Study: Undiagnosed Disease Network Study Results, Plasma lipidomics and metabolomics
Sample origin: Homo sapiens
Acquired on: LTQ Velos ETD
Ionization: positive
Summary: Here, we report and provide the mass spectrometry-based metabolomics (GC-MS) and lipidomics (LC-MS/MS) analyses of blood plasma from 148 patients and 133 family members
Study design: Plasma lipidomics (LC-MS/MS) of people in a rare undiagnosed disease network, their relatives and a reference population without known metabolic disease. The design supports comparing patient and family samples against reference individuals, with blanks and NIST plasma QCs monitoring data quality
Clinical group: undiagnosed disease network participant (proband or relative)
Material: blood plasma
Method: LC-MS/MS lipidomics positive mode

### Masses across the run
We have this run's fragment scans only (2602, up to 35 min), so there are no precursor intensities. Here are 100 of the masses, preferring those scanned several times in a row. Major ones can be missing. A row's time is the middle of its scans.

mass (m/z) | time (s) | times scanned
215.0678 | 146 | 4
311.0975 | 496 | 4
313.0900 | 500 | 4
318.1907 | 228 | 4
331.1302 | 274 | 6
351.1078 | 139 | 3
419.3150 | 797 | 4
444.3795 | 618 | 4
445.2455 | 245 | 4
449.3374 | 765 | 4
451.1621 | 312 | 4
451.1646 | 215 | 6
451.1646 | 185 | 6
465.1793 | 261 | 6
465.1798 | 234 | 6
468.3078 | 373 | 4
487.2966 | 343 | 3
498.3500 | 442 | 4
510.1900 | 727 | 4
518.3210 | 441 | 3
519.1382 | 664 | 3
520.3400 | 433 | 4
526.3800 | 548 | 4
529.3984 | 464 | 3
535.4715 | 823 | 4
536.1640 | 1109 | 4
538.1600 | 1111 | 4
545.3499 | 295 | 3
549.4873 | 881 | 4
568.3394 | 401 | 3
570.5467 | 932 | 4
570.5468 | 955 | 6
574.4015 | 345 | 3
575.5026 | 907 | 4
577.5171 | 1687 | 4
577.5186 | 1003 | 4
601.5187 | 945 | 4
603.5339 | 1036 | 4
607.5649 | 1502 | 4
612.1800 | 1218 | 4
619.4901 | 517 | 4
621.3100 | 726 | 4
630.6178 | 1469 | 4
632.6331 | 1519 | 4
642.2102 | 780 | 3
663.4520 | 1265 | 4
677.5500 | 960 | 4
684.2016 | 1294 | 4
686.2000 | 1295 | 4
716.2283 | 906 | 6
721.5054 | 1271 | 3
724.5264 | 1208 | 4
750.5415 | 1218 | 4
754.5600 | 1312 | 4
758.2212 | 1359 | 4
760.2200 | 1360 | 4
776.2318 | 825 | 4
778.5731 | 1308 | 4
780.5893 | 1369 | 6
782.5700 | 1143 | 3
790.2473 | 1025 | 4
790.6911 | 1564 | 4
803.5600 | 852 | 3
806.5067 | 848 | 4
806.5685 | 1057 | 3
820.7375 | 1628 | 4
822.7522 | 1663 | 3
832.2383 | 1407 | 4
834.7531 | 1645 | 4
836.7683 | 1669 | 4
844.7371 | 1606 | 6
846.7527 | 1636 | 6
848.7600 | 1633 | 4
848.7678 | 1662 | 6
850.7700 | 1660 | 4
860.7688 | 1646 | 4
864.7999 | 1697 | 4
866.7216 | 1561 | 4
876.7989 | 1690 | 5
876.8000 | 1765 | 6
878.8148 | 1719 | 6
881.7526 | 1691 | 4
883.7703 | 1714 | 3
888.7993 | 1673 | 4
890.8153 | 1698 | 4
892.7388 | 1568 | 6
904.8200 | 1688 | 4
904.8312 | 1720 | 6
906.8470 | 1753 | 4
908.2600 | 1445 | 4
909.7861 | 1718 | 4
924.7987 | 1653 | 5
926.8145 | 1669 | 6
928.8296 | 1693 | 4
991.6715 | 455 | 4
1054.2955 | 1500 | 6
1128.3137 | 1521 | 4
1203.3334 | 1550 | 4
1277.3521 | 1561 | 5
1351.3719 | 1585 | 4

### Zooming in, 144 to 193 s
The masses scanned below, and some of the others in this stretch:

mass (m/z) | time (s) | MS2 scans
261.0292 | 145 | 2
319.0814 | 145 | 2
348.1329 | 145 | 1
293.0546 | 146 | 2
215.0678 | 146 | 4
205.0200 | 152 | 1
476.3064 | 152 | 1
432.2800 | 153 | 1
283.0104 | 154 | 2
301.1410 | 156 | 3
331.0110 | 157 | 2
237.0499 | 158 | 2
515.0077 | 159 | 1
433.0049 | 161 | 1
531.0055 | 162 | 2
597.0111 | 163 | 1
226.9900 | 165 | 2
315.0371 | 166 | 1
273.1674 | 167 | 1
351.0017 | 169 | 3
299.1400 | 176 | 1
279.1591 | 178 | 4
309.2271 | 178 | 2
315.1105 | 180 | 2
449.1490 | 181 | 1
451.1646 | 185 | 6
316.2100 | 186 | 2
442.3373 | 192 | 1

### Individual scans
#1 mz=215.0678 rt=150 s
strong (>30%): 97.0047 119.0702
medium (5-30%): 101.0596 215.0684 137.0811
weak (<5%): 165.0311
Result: Best ion formula, uncertain: C6H16O6P+. Likely class: Organic phosphonic acids and derivatives.
Peaks:
  97.0047 CH6O3P+
  101.0596 C5H9O2+
  119.0702 C5H11O3+ (CH5O3P lost)
  165.0311 C5H10O4P+
  215.0684 C6H16O6P+ precursor

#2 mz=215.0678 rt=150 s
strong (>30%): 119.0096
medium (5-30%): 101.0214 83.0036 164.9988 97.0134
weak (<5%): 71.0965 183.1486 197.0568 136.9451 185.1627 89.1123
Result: Tentative formulas, best first: C11H10F3O+ 0.20.

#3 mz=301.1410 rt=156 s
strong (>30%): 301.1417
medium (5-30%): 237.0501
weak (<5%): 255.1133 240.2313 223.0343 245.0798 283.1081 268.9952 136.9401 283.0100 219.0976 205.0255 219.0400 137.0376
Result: The ion is C16H22NaO4+. Another ion of the same compound would help confirm this.

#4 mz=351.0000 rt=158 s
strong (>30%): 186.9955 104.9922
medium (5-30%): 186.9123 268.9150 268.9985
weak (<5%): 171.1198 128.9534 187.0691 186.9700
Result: Likely salt cluster ion: C8H12O8Na5+.

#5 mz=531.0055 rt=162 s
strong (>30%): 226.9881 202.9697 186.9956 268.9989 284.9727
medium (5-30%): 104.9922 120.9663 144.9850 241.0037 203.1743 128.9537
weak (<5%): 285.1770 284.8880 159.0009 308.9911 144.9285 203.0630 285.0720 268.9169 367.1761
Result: Likely inorganic or metal-containing ion. This scan alone may not settle the call.

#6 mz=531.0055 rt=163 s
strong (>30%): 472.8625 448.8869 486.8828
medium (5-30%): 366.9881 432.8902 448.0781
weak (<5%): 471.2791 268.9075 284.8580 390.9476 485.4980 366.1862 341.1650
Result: Likely inorganic or metal-containing ion.

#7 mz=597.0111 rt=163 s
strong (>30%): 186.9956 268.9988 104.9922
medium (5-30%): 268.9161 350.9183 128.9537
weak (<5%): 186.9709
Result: Likely salt cluster ion: C14H21O14Na8+.

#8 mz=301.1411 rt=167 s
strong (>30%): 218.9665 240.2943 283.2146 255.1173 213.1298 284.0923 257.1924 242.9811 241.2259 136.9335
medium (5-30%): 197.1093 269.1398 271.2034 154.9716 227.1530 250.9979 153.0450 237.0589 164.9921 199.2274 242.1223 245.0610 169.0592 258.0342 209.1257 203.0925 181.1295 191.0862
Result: Best ion formula, uncertain: C16H22NaO4+. This scan alone may not settle the call. Some main peaks are unassigned, so the spectrum may be mixed.

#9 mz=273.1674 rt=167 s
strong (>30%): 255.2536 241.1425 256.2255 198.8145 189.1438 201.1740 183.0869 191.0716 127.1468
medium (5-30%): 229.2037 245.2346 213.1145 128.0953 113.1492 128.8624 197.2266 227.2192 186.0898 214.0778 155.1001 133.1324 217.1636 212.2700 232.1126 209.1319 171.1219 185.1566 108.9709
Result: Neutral losses: CH4O to 241.1425.

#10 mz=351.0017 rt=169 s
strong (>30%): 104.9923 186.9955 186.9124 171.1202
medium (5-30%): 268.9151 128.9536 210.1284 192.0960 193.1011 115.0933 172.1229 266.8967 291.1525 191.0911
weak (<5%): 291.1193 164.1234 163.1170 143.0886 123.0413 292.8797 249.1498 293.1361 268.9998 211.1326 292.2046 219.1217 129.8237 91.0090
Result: Likely salt cluster ion: C8H12O8Na5+. This scan alone may not settle the call.

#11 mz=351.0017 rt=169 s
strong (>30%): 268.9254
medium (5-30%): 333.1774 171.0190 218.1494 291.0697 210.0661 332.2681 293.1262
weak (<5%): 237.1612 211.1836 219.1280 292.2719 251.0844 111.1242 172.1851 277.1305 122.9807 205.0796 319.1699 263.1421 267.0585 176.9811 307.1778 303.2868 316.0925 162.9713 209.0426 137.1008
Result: Likely salt cluster ion: C8H12O8Na5+. This scan alone may not settle the call.

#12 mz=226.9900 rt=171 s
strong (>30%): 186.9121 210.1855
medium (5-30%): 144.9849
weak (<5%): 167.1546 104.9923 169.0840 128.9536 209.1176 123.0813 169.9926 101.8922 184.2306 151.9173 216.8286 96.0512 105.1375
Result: Likely inorganic or metal-containing ion. This scan alone may not settle the call.

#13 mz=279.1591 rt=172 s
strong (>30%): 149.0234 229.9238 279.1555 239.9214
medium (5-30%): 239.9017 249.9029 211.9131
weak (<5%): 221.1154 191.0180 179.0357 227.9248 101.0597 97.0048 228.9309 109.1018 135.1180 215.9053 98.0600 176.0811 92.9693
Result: Tentatively Dibutyl phthalate, CCCCOC(=O)c1ccccc1C(=O)OCCCC or a related isomer (C16H22O4, [M+H]+).

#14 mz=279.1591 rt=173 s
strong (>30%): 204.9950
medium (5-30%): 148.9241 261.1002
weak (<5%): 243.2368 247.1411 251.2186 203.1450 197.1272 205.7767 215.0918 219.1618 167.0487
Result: Best ion formula, uncertain: C16H23O4+. This scan alone may not settle the call. Some main peaks are unassigned, so the spectrum may be mixed.

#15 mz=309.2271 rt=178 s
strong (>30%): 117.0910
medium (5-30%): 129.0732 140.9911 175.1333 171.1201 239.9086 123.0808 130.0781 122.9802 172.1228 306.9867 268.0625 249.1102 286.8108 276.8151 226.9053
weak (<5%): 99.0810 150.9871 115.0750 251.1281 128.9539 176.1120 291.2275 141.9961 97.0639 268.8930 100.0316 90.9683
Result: Ion C15H33O6+, likely [M+H]+ of C15H32O6; structure open.
Ranked candidates for C15H32O6 [M+H]+:
  PPG (5), CC(O)COC(C)COC(C)COC(C)COC(C)CO, p=0.08
  OCCCOCCCOCCCOCCCOCCCO, p=0.07
  none of these, p=0.85
Peaks:
  99.0810 C6H11O+
  115.0750 C6H11O2+
  117.0910 C6H13O2+
  123.0808 C8H11O+
  175.1333 C9H19O3+

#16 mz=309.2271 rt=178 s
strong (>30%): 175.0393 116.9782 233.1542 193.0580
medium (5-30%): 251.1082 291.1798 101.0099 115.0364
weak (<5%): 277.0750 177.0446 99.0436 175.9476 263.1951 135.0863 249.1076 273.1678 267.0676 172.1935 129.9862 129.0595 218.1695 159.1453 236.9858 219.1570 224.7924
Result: The ion is C15H33O6+. This scan alone may not settle the call. Some main peaks are unassigned, so the spectrum may be mixed.

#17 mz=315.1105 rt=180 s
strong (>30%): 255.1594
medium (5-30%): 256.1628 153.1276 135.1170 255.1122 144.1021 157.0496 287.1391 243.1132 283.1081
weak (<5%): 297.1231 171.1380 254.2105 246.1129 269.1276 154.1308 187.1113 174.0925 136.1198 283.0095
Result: By mass alone: 157.0496 C7H9O4+, 153.1276 C10H17O+, 144.1021 C7H14NO2+, 135.1170 C10H15+.

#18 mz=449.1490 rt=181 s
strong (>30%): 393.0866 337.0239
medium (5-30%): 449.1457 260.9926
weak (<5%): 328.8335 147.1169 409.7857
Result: Neutral losses: C4H8 to 393.0866. Tentative formulas, best first: C20H25N4O6S+ 0.09.

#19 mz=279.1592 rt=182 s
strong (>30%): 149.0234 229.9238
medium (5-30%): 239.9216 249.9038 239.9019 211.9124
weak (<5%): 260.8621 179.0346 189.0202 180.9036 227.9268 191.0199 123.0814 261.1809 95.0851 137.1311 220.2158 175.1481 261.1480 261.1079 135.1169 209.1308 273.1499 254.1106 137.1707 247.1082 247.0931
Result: Tentatively Dibutyl phthalate, CCCCOC(=O)c1ccccc1C(=O)OCCCC or a related isomer (C16H22O4, [M+H]+).
Peaks:
  149.0234 C8H5O3+

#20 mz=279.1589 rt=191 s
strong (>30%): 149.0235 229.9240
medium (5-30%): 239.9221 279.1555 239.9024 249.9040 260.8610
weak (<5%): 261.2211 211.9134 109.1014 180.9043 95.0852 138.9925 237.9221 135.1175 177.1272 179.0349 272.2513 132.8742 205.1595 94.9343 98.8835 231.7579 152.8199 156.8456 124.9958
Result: Tentatively Dibutyl phthalate, CCCCOC(=O)c1ccccc1C(=O)OCCCC or a related isomer (C16H22O4, [M+H]+).
Peaks:
  149.0235 C8H5O3+

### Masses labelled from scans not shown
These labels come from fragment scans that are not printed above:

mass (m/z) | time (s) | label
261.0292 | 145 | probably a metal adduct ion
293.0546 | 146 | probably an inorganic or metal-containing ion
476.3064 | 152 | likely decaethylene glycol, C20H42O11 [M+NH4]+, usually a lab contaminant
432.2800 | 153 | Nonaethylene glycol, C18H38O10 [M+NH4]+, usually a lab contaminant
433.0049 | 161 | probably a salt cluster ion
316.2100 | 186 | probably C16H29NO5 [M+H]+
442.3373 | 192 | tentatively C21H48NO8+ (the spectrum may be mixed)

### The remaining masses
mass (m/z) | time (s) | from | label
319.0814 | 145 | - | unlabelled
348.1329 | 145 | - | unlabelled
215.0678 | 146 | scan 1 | tentatively C6H16O6P+
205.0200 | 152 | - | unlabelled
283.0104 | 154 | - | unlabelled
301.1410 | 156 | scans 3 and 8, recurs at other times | probably C16H22NaO4+ (perhaps background, or a peak's tail)
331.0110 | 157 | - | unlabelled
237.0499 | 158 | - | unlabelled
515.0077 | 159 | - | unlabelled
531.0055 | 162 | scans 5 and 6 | probably an inorganic or metal-containing ion
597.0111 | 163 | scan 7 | probably a salt cluster ion
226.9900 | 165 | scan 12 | probably an inorganic or metal-containing ion
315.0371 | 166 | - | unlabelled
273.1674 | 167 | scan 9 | unlabelled
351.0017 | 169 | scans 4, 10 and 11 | probably a salt cluster ion
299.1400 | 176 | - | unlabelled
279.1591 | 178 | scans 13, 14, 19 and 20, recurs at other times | tentatively Dibutyl phthalate or an isomer, C16H22O4 [M+H]+, usually a lab contaminant (perhaps background, or a peak's tail)
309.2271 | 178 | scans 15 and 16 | probably C15H32O6 [M+H]+
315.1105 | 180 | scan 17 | unlabelled
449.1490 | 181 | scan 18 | unlabelled
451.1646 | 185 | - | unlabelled